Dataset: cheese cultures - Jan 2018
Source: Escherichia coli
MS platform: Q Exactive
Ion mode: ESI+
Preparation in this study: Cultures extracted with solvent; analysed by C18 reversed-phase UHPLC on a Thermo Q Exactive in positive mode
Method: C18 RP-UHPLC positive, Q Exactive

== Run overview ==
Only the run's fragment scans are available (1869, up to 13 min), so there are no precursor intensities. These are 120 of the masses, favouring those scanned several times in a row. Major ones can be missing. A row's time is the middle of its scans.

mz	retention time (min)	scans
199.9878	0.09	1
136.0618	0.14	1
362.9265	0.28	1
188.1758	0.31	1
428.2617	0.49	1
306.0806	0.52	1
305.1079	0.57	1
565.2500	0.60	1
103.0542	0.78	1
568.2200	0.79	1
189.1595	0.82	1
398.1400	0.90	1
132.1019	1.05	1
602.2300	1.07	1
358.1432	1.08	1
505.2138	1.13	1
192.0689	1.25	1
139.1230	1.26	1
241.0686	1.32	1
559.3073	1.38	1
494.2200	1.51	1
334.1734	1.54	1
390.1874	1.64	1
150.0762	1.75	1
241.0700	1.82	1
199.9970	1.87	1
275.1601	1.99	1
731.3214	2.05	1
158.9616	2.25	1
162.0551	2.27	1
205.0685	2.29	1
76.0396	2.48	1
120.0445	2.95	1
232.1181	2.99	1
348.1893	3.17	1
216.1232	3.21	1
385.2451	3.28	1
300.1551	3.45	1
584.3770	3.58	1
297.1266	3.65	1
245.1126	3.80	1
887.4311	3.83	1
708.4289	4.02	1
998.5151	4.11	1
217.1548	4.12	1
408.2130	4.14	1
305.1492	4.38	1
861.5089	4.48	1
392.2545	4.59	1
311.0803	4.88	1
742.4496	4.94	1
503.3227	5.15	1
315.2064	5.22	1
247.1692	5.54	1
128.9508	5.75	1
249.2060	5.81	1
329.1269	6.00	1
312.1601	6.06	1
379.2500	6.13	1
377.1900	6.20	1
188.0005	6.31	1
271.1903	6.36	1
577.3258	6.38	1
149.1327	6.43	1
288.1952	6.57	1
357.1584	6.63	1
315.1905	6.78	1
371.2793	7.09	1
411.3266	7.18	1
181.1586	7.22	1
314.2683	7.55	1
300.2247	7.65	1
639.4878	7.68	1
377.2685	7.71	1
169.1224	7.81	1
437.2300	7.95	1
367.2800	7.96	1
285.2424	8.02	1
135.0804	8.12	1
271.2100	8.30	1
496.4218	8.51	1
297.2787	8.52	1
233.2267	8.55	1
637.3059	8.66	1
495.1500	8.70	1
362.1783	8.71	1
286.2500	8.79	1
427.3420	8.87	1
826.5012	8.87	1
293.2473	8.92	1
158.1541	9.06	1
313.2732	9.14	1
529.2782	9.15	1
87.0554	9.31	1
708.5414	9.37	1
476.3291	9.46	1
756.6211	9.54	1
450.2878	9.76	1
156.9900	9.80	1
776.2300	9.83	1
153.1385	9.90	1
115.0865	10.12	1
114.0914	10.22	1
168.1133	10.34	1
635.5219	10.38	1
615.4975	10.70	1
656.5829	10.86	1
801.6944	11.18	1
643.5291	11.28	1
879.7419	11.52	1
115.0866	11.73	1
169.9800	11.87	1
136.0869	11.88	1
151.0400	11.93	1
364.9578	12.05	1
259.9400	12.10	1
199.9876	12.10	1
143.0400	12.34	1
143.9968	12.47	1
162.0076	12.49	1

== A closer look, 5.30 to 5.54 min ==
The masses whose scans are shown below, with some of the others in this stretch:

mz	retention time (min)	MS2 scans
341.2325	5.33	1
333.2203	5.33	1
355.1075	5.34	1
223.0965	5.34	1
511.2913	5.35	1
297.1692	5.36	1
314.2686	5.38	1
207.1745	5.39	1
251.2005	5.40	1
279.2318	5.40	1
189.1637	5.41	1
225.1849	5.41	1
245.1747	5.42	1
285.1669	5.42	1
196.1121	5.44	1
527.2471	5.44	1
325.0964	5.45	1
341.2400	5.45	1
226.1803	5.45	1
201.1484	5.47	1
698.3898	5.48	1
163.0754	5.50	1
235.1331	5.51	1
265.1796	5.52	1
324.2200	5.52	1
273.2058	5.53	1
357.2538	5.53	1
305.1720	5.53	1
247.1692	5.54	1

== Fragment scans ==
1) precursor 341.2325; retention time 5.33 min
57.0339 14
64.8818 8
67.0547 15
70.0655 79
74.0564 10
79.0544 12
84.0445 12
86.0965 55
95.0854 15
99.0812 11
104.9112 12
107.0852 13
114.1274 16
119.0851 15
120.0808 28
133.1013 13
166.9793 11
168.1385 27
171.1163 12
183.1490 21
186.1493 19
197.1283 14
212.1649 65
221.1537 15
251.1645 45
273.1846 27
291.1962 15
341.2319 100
Small ions: 168.1385 C10H18NO+, 133.1013 C10H13+, 120.0808 C8H10N+, 119.0851 C9H11+, 114.1274 C7H16N+, 107.0852 C8H11+, 99.0812 C6H11O+, 95.0854 C7H11+, 86.0965 C5H12N+, 84.0445 C4H6NO+, 79.0544 C6H7+, 70.0655 C4H8N+, 67.0547 C5H7+, 57.0339 C3H5O+. Often a marker: 120.0808 (phenylalanine immonium), 86.0965 (leucine or isoleucine immonium), 84.0445 (glutamate or glutamine fragment); isomers are possible.

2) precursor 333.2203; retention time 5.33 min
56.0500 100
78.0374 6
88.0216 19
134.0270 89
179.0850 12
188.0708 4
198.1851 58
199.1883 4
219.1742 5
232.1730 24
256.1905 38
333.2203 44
Formula candidates: C16H33N2O3S+ 0.64. Top candidate: [M+H]+ of C16H32N2O3S. If C16H33N2O3S+: assigned product ions: 256.1905 C14H26NO3+, 232.1730 C12H26NOS+, 219.1742 C15H23O+, 198.1851 C12H24NO+, 134.0270 C4H8NO2S+, 88.0216 C3H6NS+, 78.0374 C2H8NS+, 56.0500 C3H6N+.

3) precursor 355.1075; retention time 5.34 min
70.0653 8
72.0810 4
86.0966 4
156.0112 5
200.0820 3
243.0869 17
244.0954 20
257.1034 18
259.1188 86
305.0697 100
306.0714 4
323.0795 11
Likely formula C14H18N4O5S ([M+H]+, ion C14H19N4O5S+).
Assigned peaks: 305.0697: C13H13N4O3S+ | 259.1188: C13H15N4O2+ (CH4O3S lost) | 257.1034: C13H13N4O2+ | 244.0954: C12H12N4O2+• | 243.0869: C12H11N4O2+ | 156.0112: C6H6NO2S+ (C8H13N3O3 lost) | 86.0966: C5H12N+ | 70.0653: C4H8N+

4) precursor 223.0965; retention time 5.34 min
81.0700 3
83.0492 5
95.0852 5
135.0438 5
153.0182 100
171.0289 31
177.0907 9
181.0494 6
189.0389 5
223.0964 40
The ion is C12H15O4+.
Assigned peaks: 223.0964: precursor | 181.0494: C9H9O4+ (C3H6 lost) | 177.0907: C11H13O2+ (CH2O2 lost) | 153.0182: C7H5O4+ (C5H10 lost) | 135.0438: C8H7O2+ (C4H8O2 lost) | 95.0852: C7H11+ (C5H4O4 lost) | 83.0492: C5H7O+ (C7H8O3 lost)
Chance of each structure for C12H14O4 [M+H]+: 7-methyl-2-propyl-2,3-dihydropyrano[4,3-b]pyran-4,5-dione, CCCC1CC(=O)c2c(cc(C)oc2=O)O1, p=0.22 | 4-hydroxy-6-methyl-3-[(E)-4-methylpent-2-enoyl]pyran-2-one, Cc1cc(O)c(C(=O)C=CC(C)C)c(=O)o1, p=0.19 | 5,7-dihydroxy-2-propyl-2,3-dihydrochromen-4-one, CCCC1CC(=O)c2c(O)cc(O)cc2O1, p=0.07 | 3-hex-2-enoyl-4-hydroxy-6-methylpyran-2-one, CCCC=CC(=O)c1c(O)cc(C)oc1=O, p=0.04 | Cc1cc2c(c(=O)o1)C(=O)CC(C(C)C)O2, p=0.03 | none of these, p=0.45

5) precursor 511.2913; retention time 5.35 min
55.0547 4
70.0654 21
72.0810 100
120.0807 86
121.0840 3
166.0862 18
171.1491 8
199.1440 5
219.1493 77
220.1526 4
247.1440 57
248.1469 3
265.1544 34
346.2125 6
[M+H]+ of C28H38N4O5; probably Bilaid A, CC(C)C(NC(=O)C(N)Cc1ccccc1)C(=O)NC(C(=O)NC(Cc1ccccc1)C(=O)O)C(C)C or a near isomer.
Assigned peaks: 346.2125: C19H28N3O3+ (C9H11NO2 lost) | 265.1544: C14H21N2O3+ | 247.1440: C14H19N2O2+ | 219.1493: C13H19N2O+ | 199.1440: C10H19N2O2+ | 171.1491: C9H19N2O+ | 166.0862: C9H12NO2+ | 120.0807: C8H10N+ | 72.0810: C4H10N+ | 70.0654: C4H8N+

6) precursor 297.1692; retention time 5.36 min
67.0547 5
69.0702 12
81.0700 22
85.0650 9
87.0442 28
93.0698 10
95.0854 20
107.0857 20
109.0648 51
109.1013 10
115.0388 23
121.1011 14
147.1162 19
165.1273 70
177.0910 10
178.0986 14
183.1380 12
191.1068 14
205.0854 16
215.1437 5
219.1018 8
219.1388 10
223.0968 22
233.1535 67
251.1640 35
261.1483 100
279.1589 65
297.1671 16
The ion is C16H25O5+.
Assigned peaks: 297.1671: precursor | 279.1589: C16H23O4+ (H2O lost) | 261.1483: C16H21O3+ (2 H2O lost) | 251.1640: C15H23O3+ (CH2O2 lost) | 233.1535: C15H21O2+ (CH2O2 + H2O lost) | 223.0968: C12H15O4+ (C4H10O lost) | 219.1388: C14H19O2+ (C2H6O3 lost) | 219.1018: C13H15O3+ | 215.1437: C15H19O+ | 191.1068: C12H15O2+ (C4H10O3 lost) | 183.1380: C11H19O2+ (C5H6O3 lost) | 178.0986: C11H14O2+• | 177.0910: C11H13O2+ (C5H12O3 lost) | 165.1273: C11H17O+ (C5H8O4 lost) | 147.1162: C11H15+ (C5H10O5 lost) | 121.1011: C9H13+ (C7H12O5 lost) | 115.0388: C5H7O3+ (C11H18O2 lost) | 109.1013: C8H13+ (C8H12O5 lost) | 109.0648: C7H9O+ (C9H16O4 lost) | 107.0857: C8H11+ (C8H14O5 lost) | 95.0854: C7H11+ | 93.0698: C7H9+ | 87.0442: C4H7O2+ | 85.0650: C5H9O+ | 81.0700: C6H9+ | 69.0702: C5H9+ | 67.0547: C5H7+

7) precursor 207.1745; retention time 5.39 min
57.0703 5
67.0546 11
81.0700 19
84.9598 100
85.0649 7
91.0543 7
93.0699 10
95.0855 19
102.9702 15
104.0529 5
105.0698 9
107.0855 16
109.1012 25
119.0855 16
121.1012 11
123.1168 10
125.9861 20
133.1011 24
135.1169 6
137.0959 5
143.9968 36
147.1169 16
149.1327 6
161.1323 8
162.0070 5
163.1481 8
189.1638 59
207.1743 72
The ion is C14H23O+.
Assigned peaks: 207.1743: precursor | 189.1638: C14H21+ (H2O lost) | 163.1481: C12H19+ (C2H4O lost) | 161.1323: C12H17+ (C2H6O lost) | 149.1327: C11H17+ (C3H6O lost) | 147.1169: C11H15+ (C3H8O lost) | 137.0959: C9H13O+ (C5H10 lost) | 135.1169: C10H15+ (C4H8O lost) | 133.1011: C10H13+ (C4H10O lost) | 123.1168: C9H15+ (C5H8O lost) | 121.1012: C9H13+ (C5H10O lost) | 119.0855: C9H11+ (C5H12O lost) | 109.1012: C8H13+ (C6H10O lost) | 107.0855: C8H11+ (C6H12O lost) | 105.0698: C8H9+ (C6H14O lost) | 95.0855: C7H11+ (C7H12O lost) | 93.0699: C7H9+ (C7H14O lost) | 91.0543: C7H7+ (C7H16O lost) | 85.0649: C5H9O+ (C9H14 lost) | 81.0700: C6H9+ (C8H14O lost) | 67.0546: C5H7+ (C9H16O lost) | 57.0703: C4H9+ (C10H14O lost)

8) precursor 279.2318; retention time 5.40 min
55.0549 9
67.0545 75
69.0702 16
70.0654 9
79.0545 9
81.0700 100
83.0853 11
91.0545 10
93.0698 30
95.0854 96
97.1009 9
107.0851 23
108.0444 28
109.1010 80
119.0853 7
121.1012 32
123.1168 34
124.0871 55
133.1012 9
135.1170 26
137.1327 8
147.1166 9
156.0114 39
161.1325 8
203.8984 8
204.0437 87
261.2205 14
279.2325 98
The ion is C18H31O2+.
Assigned peaks: 279.2325: precursor | 261.2205: C18H29O+ (H2O lost) | 161.1325: C12H17+ (C6H14O2 lost) | 147.1166: C11H15+ (C7H16O2 lost) | 137.1327: C10H17+ (C8H14O2 lost) | 135.1170: C10H15+ (C8H16O2 lost) | 133.1012: C10H13+ (C8H18O2 lost) | 123.1168: C9H15+ (C9H16O2 lost) | 121.1012: C9H13+ (C9H18O2 lost) | 119.0853: C9H11+ (C9H20O2 lost) | 109.1010: C8H13+ (C10H18O2 lost) | 107.0851: C8H11+ (C10H20O2 lost) | 97.1009: C7H13+ (C11H18O2 lost) | 95.0854: C7H11+ (C11H20O2 lost) | 93.0698: C7H9+ (C11H22O2 lost) | 91.0545: C7H7+ (C11H24O2 lost) | 83.0853: C6H11+ (C12H20O2 lost) | 81.0700: C6H9+ (C12H22O2 lost) | 79.0545: C6H7+ | 69.0702: C5H9+ | 67.0545: C5H7+ | 55.0549: C4H7+

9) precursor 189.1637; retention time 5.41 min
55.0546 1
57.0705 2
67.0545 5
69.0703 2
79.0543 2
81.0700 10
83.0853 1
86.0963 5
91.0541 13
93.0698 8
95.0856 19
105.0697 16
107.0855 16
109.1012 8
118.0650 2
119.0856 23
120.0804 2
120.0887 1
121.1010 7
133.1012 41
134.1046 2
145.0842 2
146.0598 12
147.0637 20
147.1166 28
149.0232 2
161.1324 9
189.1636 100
Precursor loses C2H4 to 161.1324, C3H6 to 147.1166, C4H8 to 133.1012, C5H8 to 121.1010. Small ions: 161.1324 C12H17+, 147.1166 C11H15+, 133.1012 C10H13+, 121.1010 C9H13+, 119.0856 C9H11+, 109.1012 C8H13+, 107.0855 C8H11+, 105.0697 C8H9+, 95.0856 C7H11+, 93.0698 C7H9+, 91.0541 C7H7+, 81.0700 C6H9+, 67.0545 C5H7+. Often a marker: 91.0541 (benzyl or tropylium); isomers are possible.

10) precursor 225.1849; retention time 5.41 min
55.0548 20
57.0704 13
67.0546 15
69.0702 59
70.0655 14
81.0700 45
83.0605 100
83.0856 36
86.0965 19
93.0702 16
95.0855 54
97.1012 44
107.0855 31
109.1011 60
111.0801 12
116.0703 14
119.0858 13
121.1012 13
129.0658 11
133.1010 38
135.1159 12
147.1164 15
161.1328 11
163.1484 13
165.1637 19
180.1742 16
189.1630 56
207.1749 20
Precursor loses H2O to 207.1749, 2 H2O to 189.1630, C2H4O2 to 165.1637. Small ions: 165.1637 C12H21+, 163.1484 C12H19+, 121.1012 C9H13+, 109.1011 C8H13+, 107.0855 C8H11+, 97.1012 C7H13+, 95.0855 C7H11+, 93.0702 C7H9+, 83.0856 C6H11+, 81.0700 C6H9+, 69.0702 C5H9+, 67.0546 C5H7+, 57.0704 C4H9+, 55.0548 C4H7+.

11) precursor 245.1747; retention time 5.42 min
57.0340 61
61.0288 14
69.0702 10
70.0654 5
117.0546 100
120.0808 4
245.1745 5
Likely formula C13H24O4 ([M+H]+, ion C13H25O4+).
Assigned peaks: 245.1745: precursor | 117.0546: C5H9O3+ (C8H16O lost) | 69.0702: C5H9+ (C8H16O4 lost) | 61.0288: C2H5O2+ (C11H20O2 lost) | 57.0340: C3H5O+ (C10H20O3 lost)

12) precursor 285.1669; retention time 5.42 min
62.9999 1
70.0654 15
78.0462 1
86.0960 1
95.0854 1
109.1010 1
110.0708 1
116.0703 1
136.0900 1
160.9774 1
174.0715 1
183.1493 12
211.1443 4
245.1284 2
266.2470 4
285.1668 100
Small ions: 110.0708 C5H8N3+, 109.1010 C8H13+, 95.0854 C7H11+, 86.0960 C5H12N+, 70.0654 C4H8N+. Often a marker: 70.0654 (proline immonium); isomers are possible. Formula candidates: C11H21N6O3+ 0.39.

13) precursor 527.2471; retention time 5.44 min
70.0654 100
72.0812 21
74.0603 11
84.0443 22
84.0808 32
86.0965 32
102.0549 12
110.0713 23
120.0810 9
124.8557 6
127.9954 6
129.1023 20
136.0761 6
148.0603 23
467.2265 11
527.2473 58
Likely formula C25H36N4O7 ([M+Na]+, ion C25H36N4NaO7+). Another ion of the same compound would help confirm this.
Assigned peaks: 527.2473: precursor | 467.2265: C23H32N4NaO5+ (C2H4O2 lost) | 148.0603: C5H10NO4+ | 136.0761: C8H10NO+ | 129.1023: C6H13N2O+ | 127.9954: C2H3NNaO4+ | 120.0810: C8H10N+ | 110.0713: C5H8N3+ | 102.0549: C4H8NO2+ | 86.0965: C5H12N+ | 84.0808: C5H10N+ | 84.0443: C4H6NO+ | 74.0603: C3H8NO+ | 72.0812: C4H10N+ | 70.0654: C4H8N+

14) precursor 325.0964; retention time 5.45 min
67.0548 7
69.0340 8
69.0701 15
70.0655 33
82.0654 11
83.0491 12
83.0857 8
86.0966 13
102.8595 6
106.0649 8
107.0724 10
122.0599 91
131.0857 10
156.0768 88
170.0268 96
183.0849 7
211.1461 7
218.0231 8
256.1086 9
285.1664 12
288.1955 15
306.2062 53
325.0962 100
Likely formula C13H16N4O4S ([M+H]+, ion C13H17N4O4S+). Class: Benzene and substituted derivatives.
Assigned peaks: 325.0962: precursor | 218.0231: C6H8N3O4S+ (C7H9N lost) | 170.0268: C7H8NO2S+ (C6H9N3O2 lost) | 156.0768: C6H10N3O2+ (C7H7NO2S lost) | 131.0857: C10H11+ (C3H6N4O4S lost) | 122.0599: C7H8NO+ | 107.0724: C7H9N+• | 106.0649: C7H8N+ | 86.0966: C5H12N+ | 83.0857: C6H11+ | 83.0491: C5H7O+ | 82.0654: C5H8N+ | 70.0655: C4H8N+ | 69.0701: C5H9+ | 69.0340: C4H5O+ | 67.0548: C5H7+
Chance of each structure for C13H16N4O4S [M+H]+: CNc1ccc(S(=O)(=O)Nc2cc(OC)nc(OC)n2)cc1 (in silico), p=0.15 | none of these, p=0.85

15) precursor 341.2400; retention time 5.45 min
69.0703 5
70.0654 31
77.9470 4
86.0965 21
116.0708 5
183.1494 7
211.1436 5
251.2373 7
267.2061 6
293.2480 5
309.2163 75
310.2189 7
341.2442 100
Small ions: 116.0708 C5H10NO2+, 86.0965 C5H12N+, 70.0654 C4H8N+, 69.0703 C5H9+. Often a marker: 86.0965 (leucine or isoleucine immonium), 70.0654 (proline immonium); isomers are possible.

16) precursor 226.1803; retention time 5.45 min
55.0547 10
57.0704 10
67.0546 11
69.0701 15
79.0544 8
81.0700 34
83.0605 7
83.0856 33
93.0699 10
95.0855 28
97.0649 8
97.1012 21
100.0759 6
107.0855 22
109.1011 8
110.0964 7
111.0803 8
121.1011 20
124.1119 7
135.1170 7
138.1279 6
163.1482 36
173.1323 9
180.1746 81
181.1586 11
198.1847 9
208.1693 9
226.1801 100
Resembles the [M+H-H2O]+ spectrum of FA 13:1;O2 (m/z 227.1642); the precursor differs by +HN -O. That gives C13H24NO2+. Likely change: O replaced by NH (such as acid to amide). Treat the relationship as a lead only.
Assigned peaks: 226.1801: precursor | 181.1586: C12H21O+ (CH3NO lost) | 180.1746: C12H22N+ (CH2O2 lost) | 163.1482: C12H19+ (CH5NO2 lost) | 138.1279: C9H16N+ (C4H8O2 lost) | 135.1170: C10H15+ (C3H9NO2 lost) | 124.1119: C8H14N+ (C5H10O2 lost) | 121.1011: C9H13+ (C4H11NO2 lost) | 111.0803: C7H11O+ (C6H13NO lost) | 110.0964: C7H12N+ (C6H12O2 lost) | 109.1011: C8H13+ (C5H11NO2 lost) | 107.0855: C8H11+ (C5H13NO2 lost) | 100.0759: C5H10NO+ (C8H14O lost) | 97.1012: C7H13+ (C6H11NO2 lost) | 97.0649: C6H9O+ (C7H15NO lost) | 95.0855: C7H11+ (C6H13NO2 lost) | 93.0699: C7H9+ (C6H15NO2 lost) | 83.0856: C6H11+ (C7H13NO2 lost) | 81.0700: C6H9+ (C7H15NO2 lost) | 79.0544: C6H7+ (C7H17NO2 lost) | 69.0701: C5H9+ (C8H15NO2 lost) | 67.0546: C5H7+ (C8H17NO2 lost) | 57.0704: C4H9+ (C9H15NO2 lost) | 55.0547: C4H7+ (C9H17NO2 lost)

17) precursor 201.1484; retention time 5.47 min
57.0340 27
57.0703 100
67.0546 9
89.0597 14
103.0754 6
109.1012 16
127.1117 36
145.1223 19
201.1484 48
The ion is C11H21O3+.
Assigned peaks: 201.1484: precursor | 145.1223: C8H17O2+ (C3H4O lost) | 127.1117: C8H15O+ (C3H6O2 lost) | 109.1012: C8H13+ (C3H8O3 lost) | 103.0754: C5H11O2+ (C6H10O lost) | 67.0546: C5H7+ (C6H14O3 lost) | 57.0703: C4H9+ (C7H12O3 lost) | 57.0340: C3H5O+ (C8H16O2 lost)

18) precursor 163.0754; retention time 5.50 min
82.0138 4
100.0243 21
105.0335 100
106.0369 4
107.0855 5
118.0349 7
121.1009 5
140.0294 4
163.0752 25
The ion is C10H11O2+.
Assigned peaks: 163.0752: precursor | 107.0855: C8H11+ (C2O2 lost) | 105.0335: C7H5O+ (C3H6O lost)

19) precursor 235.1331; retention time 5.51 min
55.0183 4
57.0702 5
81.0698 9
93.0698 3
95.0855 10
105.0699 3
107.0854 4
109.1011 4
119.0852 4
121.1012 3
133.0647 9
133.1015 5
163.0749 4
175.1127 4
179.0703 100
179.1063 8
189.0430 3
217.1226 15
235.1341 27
The ion is C14H19O3+.
Assigned peaks: 235.1341: precursor | 217.1226: C14H17O2+ (H2O lost) | 179.1063: C11H15O2+ (C3H4O lost) | 179.0703: C10H11O3+ (C4H8 lost) | 133.1015: C10H13+ (C4H6O3 lost) | 133.0647: C9H9O+ (C5H10O2 lost) | 109.1011: C8H13+ (C6H6O3 lost) | 107.0854: C8H11+ (C6H8O3 lost) | 95.0855: C7H11+ (C7H8O3 lost) | 81.0698: C6H9+ (C8H10O3 lost) | 57.0702: C4H9+ (C10H10O3 lost) | 55.0183: C3H3O+ (C11H16O2 lost)

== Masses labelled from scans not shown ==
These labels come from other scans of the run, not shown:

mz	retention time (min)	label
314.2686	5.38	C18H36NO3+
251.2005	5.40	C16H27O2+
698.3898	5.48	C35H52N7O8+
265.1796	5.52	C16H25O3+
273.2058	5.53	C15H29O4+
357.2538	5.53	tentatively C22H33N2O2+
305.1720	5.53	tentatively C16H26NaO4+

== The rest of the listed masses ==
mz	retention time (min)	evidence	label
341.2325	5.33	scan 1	not assigned
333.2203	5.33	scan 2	not assigned
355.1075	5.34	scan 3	probably C14H18N4O5S [M+H]+
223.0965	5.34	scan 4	C12H15O4+
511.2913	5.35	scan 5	likely Bilaid A or an isomer, C28H38N4O5 [M+H]+
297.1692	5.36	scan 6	C16H25O5+
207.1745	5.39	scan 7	C14H23O+
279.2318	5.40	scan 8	C18H31O2+
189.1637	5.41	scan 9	not assigned
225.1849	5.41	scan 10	not assigned
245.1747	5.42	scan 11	probably C13H24O4 [M+H]+
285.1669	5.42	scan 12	not assigned
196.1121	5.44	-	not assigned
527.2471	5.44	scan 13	probably C25H36N4O7 [M+Na]+
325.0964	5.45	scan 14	probably C13H16N4O4S [M+H]+
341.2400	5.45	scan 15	not assigned
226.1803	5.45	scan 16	C13H24NO2+
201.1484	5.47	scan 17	C11H21O3+
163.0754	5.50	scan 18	C10H11O2+
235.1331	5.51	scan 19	C14H19O3+
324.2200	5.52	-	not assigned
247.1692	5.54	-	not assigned